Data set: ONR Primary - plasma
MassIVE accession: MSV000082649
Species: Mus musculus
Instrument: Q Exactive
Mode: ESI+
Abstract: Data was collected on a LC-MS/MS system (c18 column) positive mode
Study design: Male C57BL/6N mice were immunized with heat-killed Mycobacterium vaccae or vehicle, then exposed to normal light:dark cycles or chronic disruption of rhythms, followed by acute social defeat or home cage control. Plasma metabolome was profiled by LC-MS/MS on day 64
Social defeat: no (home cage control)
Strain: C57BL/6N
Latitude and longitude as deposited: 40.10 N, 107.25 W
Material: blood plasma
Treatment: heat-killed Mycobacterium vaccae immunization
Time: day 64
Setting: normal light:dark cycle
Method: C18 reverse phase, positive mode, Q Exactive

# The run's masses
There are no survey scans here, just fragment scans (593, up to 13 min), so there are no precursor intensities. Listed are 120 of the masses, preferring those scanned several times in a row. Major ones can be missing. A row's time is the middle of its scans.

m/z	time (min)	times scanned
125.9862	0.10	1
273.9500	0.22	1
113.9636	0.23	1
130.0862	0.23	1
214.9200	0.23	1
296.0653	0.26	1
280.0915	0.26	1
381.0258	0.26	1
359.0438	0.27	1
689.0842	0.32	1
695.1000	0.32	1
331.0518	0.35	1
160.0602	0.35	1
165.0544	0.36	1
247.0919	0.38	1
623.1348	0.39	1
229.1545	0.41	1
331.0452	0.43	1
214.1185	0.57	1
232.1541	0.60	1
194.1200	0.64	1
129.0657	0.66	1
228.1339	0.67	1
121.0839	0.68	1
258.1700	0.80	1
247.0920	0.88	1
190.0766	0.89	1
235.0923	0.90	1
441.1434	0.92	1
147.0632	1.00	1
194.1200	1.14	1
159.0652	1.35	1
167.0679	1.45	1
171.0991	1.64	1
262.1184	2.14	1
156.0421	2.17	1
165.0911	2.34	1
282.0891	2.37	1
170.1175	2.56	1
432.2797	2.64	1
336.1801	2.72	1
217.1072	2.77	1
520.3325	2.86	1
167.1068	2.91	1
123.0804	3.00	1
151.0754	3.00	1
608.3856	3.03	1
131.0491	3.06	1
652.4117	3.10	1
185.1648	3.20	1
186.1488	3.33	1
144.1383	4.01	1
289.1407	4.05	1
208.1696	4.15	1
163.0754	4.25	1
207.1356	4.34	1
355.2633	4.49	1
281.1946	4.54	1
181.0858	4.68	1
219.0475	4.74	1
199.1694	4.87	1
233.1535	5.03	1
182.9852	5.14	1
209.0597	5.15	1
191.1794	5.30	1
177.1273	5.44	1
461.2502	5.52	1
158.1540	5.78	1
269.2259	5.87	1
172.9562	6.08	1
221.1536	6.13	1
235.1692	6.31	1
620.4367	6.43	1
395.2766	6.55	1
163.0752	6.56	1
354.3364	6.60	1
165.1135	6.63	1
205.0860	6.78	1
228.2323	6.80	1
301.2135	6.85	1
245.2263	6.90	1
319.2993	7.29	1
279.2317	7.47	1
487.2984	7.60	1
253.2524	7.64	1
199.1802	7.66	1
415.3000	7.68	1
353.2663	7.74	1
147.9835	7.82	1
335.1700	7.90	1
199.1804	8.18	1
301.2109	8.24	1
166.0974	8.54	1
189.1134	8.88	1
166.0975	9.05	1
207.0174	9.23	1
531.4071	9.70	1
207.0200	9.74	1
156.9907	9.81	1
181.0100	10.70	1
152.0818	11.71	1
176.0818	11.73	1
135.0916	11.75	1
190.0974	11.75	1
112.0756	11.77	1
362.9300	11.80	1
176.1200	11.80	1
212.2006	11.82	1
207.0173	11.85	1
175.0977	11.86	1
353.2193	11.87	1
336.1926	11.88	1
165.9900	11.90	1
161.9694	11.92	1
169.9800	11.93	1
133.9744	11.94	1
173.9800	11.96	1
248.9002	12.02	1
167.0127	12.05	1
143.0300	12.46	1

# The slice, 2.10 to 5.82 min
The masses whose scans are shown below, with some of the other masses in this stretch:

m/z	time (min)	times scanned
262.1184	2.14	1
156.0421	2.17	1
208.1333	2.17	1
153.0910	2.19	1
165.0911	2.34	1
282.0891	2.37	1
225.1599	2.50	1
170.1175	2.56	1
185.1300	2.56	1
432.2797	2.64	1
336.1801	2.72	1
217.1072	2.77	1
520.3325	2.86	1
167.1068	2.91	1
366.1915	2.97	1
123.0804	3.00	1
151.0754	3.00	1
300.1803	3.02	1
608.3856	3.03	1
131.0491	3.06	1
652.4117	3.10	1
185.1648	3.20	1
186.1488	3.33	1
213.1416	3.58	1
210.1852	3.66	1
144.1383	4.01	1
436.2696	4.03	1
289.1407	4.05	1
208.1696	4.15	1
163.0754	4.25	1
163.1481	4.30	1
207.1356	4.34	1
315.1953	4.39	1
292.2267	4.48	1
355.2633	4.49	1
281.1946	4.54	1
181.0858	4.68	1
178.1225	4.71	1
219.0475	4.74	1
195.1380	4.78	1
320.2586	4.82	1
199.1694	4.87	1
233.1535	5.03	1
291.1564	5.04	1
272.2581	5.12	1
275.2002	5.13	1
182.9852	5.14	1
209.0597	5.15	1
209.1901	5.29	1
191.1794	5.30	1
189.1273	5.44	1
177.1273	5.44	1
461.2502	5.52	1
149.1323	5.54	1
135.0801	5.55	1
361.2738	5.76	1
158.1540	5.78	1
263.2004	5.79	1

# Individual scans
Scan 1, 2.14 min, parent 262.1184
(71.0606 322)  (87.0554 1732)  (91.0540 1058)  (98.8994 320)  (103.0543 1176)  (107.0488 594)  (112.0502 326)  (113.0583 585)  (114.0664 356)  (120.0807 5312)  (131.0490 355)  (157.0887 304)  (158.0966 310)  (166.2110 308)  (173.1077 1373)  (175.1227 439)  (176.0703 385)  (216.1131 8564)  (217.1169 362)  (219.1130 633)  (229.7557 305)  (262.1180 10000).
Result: Likely formula C13H15N3O3 ([M+H]+, ion C13H16N3O3+). Likely class: Carboxylic acids and derivatives.
Peaks:
  262.1180 precursor
  219.1130 C12H15N2O2+ loss of HNCO
  216.1131 C12H14N3O+ loss of CH2O2
  176.0703 C10H10NO2+ loss of C3H6N2O
  175.1227 C11H15N2+ loss of C2HNO3
  173.1077 C11H13N2+ loss of C2H3NO3
  131.0490 C9H7O+
  120.0807 C8H10N+
  114.0664 C4H8N3O+
  107.0488 C7H7O+
  103.0543 C8H7+
  91.0540 C7H7+
  87.0554 C3H7N2O+

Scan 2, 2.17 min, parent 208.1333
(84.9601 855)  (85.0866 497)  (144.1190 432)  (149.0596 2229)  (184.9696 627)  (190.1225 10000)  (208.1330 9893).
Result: Composition C12H18NO2+; not identified further.
Peaks:
  208.1330 precursor
  190.1225 C12H16NO+ loss of H2O
  149.0596 C9H9O2+ loss of C3H9N

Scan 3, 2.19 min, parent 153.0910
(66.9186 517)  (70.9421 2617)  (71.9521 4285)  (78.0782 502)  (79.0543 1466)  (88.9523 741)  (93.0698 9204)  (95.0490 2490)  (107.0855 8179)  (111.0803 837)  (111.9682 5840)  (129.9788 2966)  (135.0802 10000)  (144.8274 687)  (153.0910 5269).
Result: Composition C9H13O2+; not identified further.
Peaks:
  153.0910 precursor
  135.0802 C9H11O+ loss of H2O
  111.0803 C7H11O+ loss of C2H2O
  107.0855 C8H11+ loss of CH2O2
  95.0490 C6H7O+ loss of C3H6O
  93.0698 C7H9+ loss of C2H4O2
  79.0543 C6H7+ loss of C3H6O2

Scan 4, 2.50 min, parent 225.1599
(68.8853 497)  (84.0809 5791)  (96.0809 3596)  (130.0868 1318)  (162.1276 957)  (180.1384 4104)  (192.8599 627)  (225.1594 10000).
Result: [M+H]+ of C12H20N2O2; best candidate, uncertain: 2-amino-6-(2,5-dimethylpyrrol-1-yl)hexanoic acid, Cc1ccc(C)n1CCCCC(N)C(=O)O. Likely class: Carboxylic acids and derivatives.
Candidates for C12H20N2O2 [M+H]+, with the chance of each:
  2-amino-6-(2,5-dimethylpyrrol-1-yl)hexanoic acid, Cc1ccc(C)n1CCCCC(N)C(=O)O 0.70
  other 0.30
Peaks:
  225.1594 precursor
  180.1384 C11H18NO+ loss of CH3NO
  162.1276 C11H16N+ loss of CH5NO2
  130.0868 C6H12NO2+ loss of C6H9N
  96.0809 C6H10N+
  84.0809 C5H10N+

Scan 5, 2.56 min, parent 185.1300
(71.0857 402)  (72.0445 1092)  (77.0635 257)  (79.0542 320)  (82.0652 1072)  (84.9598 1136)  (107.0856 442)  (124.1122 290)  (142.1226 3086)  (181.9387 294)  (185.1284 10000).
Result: Likely formula C9H16N2O2 ([M+H]+, ion C9H17N2O2+).
Candidates for C9H16N2O2 [M+H]+, with the chance of each:
  Apronal, C=CCC(C(=O)NC(N)=O)C(C)C 0.23
  other 0.77
Peaks:
  185.1284 precursor
  142.1226 C8H16NO+ loss of HNCO
  124.1122 C8H14N+ loss of CH3NO2
  107.0856 C8H11+ loss of CH6N2O2
  82.0652 C5H8N+
  79.0542 C6H7+
  72.0445 C3H6NO+
  71.0857 C5H11+

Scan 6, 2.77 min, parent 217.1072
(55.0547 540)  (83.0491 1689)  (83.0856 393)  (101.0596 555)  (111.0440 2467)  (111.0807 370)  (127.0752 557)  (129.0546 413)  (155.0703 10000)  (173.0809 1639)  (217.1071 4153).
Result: Likely formula C10H16O5 ([M+H]+, ion C10H17O5+).
Peaks:
  217.1071 precursor
  173.0809 C8H13O4+ loss of C2H4O
  155.0703 C8H11O3+ loss of C2H6O2
  129.0546 C6H9O3+ loss of C4H8O2
  127.0752 C7H11O2+ loss of C3H6O3
  111.0440 C6H7O2+
  101.0596 C5H9O2+
  83.0491 C5H7O+
  55.0547 C4H7+

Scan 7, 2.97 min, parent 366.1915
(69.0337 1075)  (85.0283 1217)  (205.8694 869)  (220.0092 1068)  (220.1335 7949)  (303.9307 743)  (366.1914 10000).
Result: Tentative formulas, best first: C19H28NO6+ 0.38. Precursor loses C6H10O4 to 220.1335. By mass alone: 85.0283 C4H5O2+, 69.0337 C4H5O+.

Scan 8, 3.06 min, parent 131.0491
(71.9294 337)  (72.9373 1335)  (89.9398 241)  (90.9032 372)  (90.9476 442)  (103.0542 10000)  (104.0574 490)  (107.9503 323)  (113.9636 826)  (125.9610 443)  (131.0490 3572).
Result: Composition C9H7O+; not identified further.
Candidates for C9H8O2 [M+H-H2O]+, with the chance of each:
  Cinnamic acid, O=C(O)C=Cc1ccccc1 0.14
  other 0.86
Peaks:
  131.0490 precursor
  103.0542 C8H7+ loss of CO

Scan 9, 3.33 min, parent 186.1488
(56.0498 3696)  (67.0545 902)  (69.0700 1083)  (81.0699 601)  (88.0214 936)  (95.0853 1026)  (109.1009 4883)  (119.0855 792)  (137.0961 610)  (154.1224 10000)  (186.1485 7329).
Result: Likely formula C10H19NO2 ([M+H]+, ion C10H20NO2+).
Candidates for C10H19NO2 [M+H]+, with the chance of each:
  methyl 2-[1-(aminomethyl)cyclohexyl]acetate, COC(=O)CC1(CN)CCCCC1 0.50
  other 0.50
Peaks:
  186.1485 precursor
  154.1224 C9H16NO+ loss of CH4O
  137.0961 C9H13O+
  119.0855 C9H11+
  109.1009 C8H13+ loss of C2H7NO2
  95.0853 C7H11+ loss of C3H9NO2
  81.0699 C6H9+
  69.0700 C5H9+
  67.0545 C5H7+
  56.0498 C3H6N+

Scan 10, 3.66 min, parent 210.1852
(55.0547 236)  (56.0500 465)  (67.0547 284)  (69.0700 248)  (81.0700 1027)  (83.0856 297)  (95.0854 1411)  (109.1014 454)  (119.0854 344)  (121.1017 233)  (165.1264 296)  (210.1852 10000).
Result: Composition C13H24NO+; not identified further.
Peaks:
  210.1852 precursor
  165.1264 C11H17O+ loss of C2H7N
  121.1017 C9H13+ loss of C4H11NO
  109.1014 C8H13+
  95.0854 C7H11+
  83.0856 C6H11+
  81.0700 C6H9+
  69.0700 C5H9+
  67.0547 C5H7+
  56.0500 C3H6N+
  55.0547 C4H7+

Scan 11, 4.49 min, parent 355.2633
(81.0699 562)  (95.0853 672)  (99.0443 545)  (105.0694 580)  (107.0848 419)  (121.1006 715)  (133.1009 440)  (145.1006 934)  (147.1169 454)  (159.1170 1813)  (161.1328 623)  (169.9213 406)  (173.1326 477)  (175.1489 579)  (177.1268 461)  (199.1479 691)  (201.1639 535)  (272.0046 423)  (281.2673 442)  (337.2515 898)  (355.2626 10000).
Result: Composition C24H35O2+; not identified further. Likely class: Steroids and steroid derivatives.
Peaks:
  355.2626 precursor
  337.2515 C24H33O+ loss of H2O
  201.1639 C15H21+
  199.1479 C15H19+
  177.1268 C12H17O+
  175.1489 C13H19+
  173.1326 C13H17+
  161.1328 C12H17+
  159.1170 C12H15+
  147.1169 C11H15+
  145.1006 C11H13+
  133.1009 C10H13+
  121.1006 C9H13+
  107.0848 C8H11+
  105.0694 C8H9+
  99.0443 C5H7O2+
  95.0853 C7H11+
  81.0699 C6H9+

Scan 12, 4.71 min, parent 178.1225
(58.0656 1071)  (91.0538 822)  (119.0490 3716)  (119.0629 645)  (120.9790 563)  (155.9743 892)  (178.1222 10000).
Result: Composition C11H16NO+; not identified further.
Candidates for C11H16NO [M]+, with the chance of each:
  (3-formylphenyl)methyl-trimethylazanium, C[N+](C)(C)Cc1cccc(C=O)c1 0.27
  (2-formylphenyl)methyl-trimethylazanium, C[N+](C)(C)Cc1ccccc1C=O 0.27
  trimethyl(phenacyl)azanium, C[N+](C)(C)CC(=O)c1ccccc1 0.16
  (4-formylphenyl)methyl-trimethylazanium, C[N+](C)(C)Cc1ccc(C=O)cc1 0.04
  other 0.26
Peaks:
  178.1222 precursor
  119.0490 C8H7O+ loss of C3H9N
  91.0538 C7H7+ loss of C4H9NO
  58.0656 C3H8N+

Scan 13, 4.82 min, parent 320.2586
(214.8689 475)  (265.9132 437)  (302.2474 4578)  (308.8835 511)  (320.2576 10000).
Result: Composition C20H34NO2+; not identified further.
Peaks:
  320.2576 precursor
  302.2474 C20H32NO+ loss of H2O

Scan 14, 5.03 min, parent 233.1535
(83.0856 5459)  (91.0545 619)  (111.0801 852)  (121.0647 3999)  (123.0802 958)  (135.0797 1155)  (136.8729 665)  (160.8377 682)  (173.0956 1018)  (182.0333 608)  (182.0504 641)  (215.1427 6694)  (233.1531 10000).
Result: Composition C15H21O2+; not identified further.
Peaks:
  233.1531 precursor
  215.1427 C15H19O+ loss of H2O
  173.0956 C12H13O+ loss of C3H8O
  135.0797 C9H11O+ loss of C6H10O
  123.0802 C8H11O+
  121.0647 C8H9O+
  111.0801 C7H11O+
  91.0545 C7H7+
  83.0856 C6H11+

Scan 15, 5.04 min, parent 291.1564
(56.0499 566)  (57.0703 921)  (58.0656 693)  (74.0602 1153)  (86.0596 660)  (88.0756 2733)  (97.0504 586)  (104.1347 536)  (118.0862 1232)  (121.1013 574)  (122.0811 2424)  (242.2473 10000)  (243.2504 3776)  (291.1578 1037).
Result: By mass alone: 122.0811 C4H12NO3+, 121.1013 C9H13+, 118.0862 C5H12NO2+, 97.0504 C3H5N4+, 88.0756 C4H10NO+, 86.0596 C4H8NO+, 74.0602 C3H8NO+, 58.0656 C3H8N+, 57.0703 C4H9+, 56.0499 C3H6N+.

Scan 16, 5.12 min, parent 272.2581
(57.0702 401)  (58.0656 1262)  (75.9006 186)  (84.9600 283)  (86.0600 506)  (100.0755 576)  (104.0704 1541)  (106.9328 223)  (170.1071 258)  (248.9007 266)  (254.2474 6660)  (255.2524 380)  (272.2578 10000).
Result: Likely formula C16H33NO2 ([M+H]+, ion C16H34NO2+).
Candidates for C16H33NO2 [M+H]+, with the chance of each:
  CCCCCCCCCCCCN1CCOC(O)C1 (in silico) 0.11
  other 0.89
Peaks:
  272.2578 precursor
  254.2474 C16H32NO+ loss of H2O
  104.0704 C4H10NO2+
  100.0755 C5H10NO+
  86.0600 C4H8NO+
  58.0656 C3H8N+
  57.0702 C4H9+

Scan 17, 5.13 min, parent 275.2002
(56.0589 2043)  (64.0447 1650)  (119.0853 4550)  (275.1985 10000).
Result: Best ion formula, uncertain: C18H27O2+.
Peaks:
  275.1985 precursor
  119.0853 C9H11+

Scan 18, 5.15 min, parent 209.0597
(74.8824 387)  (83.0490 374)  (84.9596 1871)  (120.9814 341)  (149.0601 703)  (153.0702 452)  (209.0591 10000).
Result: Best ion formula, uncertain: C14H9O2+.

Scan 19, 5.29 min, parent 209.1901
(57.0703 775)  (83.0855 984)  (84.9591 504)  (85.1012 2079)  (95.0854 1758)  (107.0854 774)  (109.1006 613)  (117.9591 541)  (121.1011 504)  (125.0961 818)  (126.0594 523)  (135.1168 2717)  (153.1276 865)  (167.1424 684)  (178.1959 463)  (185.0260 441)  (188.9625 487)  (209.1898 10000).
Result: Composition C14H25O+; not identified further.
Peaks:
  209.1898 precursor
  167.1424 C11H19O+ loss of C3H6
  153.1276 C10H17O+ loss of C4H8
  135.1168 C10H15+ loss of C4H10O
  125.0961 C8H13O+ loss of C6H12
  121.1011 C9H13+ loss of C5H12O
  109.1006 C8H13+
  107.0854 C8H11+
  95.0854 C7H11+
  85.1012 C6H13+
  83.0855 C6H11+
  57.0703 C4H9+

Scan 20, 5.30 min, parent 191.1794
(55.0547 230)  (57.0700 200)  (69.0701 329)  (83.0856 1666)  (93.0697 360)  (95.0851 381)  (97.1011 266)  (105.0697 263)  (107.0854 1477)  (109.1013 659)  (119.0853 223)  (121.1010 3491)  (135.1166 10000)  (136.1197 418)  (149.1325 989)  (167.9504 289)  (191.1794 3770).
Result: Composition C14H23+; not identified further.
Peaks:
  191.1794 precursor
  149.1325 C11H17+ loss of C3H6
  135.1166 C10H15+ loss of C4H8
  121.1010 C9H13+ loss of C5H10
  109.1013 C8H13+ loss of C6H10
  107.0854 C8H11+ loss of C6H12
  83.0856 C6H11+

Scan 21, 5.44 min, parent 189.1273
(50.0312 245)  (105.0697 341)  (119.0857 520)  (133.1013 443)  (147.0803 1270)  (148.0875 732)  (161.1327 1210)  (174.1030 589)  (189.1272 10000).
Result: Composition C13H17O+; not identified further.
Peaks:
  189.1272 precursor
  174.1030 C12H14O+•
  161.1327 C12H17+ loss of CO
  148.0875 C10H12O+•
  147.0803 C10H11O+ loss of C3H6
  133.1013 C10H13+ loss of C3H4O
  119.0857 C9H11+ loss of C4H6O
  105.0697 C8H9+ loss of C5H8O

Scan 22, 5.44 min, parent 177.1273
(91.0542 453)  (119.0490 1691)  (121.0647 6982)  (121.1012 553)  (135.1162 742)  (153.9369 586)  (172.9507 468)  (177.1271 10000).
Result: Composition C12H17O+; not identified further.
Peaks:
  177.1271 precursor
  135.1162 C10H15+ loss of C2H2O
  121.1012 C9H13+ loss of C3H4O
  121.0647 C8H9O+ loss of C4H8
  119.0490 C8H7O+ loss of C4H10
  91.0542 C7H7+ loss of C5H10O

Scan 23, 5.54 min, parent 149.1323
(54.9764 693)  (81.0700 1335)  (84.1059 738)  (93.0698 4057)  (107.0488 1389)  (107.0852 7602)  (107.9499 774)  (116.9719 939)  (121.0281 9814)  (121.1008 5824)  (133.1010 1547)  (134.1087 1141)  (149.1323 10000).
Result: Composition C11H17+; not identified further.
Candidates for C11H18O [M+H-H2O]+, with the chance of each:
  2-(4-methylcyclohex-3-en-1-yl)but-3-en-2-ol, C=CC(C)(O)C1CC=C(C)CC1 0.16
  3-[(1S)-4-methylcyclohex-3-en-1-yl]but-2-en-1-ol, CC1=CCC(C(C)=CCO)CC1 0.07
  C=CC(C)=CCCC(C)(O)C=C (in silico) 0.07
  2,4-Undecadienal, CCCCCCC=CC=CC=O 0.06
  other 0.64
Peaks:
  149.1323 precursor
  134.1087 C10H14+•
  133.1010 C10H13+ loss of CH4
  121.1008 C9H13+ loss of C2H4
  107.0852 C8H11+ loss of C3H6
  93.0698 C7H9+ loss of C4H8
  81.0700 C6H9+ loss of C5H8

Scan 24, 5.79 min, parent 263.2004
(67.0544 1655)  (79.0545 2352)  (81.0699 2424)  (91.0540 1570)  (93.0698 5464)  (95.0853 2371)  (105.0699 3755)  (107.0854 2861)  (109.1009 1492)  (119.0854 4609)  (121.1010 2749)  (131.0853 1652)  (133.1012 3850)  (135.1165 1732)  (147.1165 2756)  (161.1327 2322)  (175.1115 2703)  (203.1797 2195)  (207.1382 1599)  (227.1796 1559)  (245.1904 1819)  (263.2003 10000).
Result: Composition C17H27O2+; not identified further.
Peaks:
  263.2003 precursor
  245.1904 C17H25O+ loss of H2O
  227.1796 C17H23+ loss of 2 H2O
  207.1382 C13H19O2+ loss of C4H8
  203.1797 C15H23+ loss of C2H4O2
  175.1115 C12H15O+ loss of C5H12O
  161.1327 C12H17+
  147.1165 C11H15+
  135.1165 C10H15+
  133.1012 C10H13+
  131.0853 C10H11+
  121.1010 C9H13+
  119.0854 C9H11+
  109.1009 C8H13+
  107.0854 C8H11+
  105.0699 C8H9+
  95.0853 C7H11+
  93.0698 C7H9+
  91.0540 C7H7+
  81.0699 C6H9+
  79.0545 C6H7+
  67.0544 C5H7+

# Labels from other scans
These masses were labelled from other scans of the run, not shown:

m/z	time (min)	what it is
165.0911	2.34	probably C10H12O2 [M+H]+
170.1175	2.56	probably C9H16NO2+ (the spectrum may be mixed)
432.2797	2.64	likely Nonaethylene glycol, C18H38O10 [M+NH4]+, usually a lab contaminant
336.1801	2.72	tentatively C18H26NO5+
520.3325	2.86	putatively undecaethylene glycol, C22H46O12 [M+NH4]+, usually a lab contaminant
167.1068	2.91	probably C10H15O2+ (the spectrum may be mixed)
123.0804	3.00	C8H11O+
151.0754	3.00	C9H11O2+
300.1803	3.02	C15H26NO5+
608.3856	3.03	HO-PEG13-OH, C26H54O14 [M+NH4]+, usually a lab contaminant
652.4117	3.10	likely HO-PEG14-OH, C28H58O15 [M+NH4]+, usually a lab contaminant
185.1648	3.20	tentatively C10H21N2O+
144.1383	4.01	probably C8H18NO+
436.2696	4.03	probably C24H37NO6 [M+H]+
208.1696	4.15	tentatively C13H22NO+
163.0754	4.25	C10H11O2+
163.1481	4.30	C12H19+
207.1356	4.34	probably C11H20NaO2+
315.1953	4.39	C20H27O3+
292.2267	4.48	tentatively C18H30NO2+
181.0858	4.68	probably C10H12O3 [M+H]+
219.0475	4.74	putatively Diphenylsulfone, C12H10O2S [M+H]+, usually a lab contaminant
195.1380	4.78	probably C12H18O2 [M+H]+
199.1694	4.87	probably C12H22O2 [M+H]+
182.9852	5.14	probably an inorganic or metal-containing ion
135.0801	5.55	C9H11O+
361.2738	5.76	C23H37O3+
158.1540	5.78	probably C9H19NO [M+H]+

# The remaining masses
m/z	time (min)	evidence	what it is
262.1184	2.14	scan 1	probably C13H15N3O3 [M+H]+
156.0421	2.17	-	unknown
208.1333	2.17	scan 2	C12H18NO2+
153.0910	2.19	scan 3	C9H13O2+
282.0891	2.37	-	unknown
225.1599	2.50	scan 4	tentatively 2-amino-6-(2,5-dimethylpyrrol-1-yl)hexanoic acid, C12H20N2O2 [M+H]+
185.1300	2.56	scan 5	probably C9H16N2O2 [M+H]+
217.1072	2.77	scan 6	probably C10H16O5 [M+H]+
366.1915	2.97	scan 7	unknown
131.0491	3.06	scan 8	C9H7O+
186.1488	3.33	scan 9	probably C10H19NO2 [M+H]+
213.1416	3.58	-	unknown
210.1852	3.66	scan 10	C13H24NO+
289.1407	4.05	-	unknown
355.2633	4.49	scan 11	C24H35O2+
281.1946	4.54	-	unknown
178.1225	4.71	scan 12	C11H16NO+
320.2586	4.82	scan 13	C20H34NO2+
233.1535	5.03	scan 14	C15H21O2+
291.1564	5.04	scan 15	unknown
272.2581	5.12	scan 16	probably C16H33NO2 [M+H]+
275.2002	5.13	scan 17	tentatively C18H27O2+
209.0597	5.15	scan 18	tentatively C14H9O2+
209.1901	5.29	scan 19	C14H25O+
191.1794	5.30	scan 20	C14H23+
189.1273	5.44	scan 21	C13H17O+
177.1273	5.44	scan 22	C12H17O+
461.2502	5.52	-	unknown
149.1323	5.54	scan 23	C11H17+
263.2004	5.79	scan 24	C17H27O2+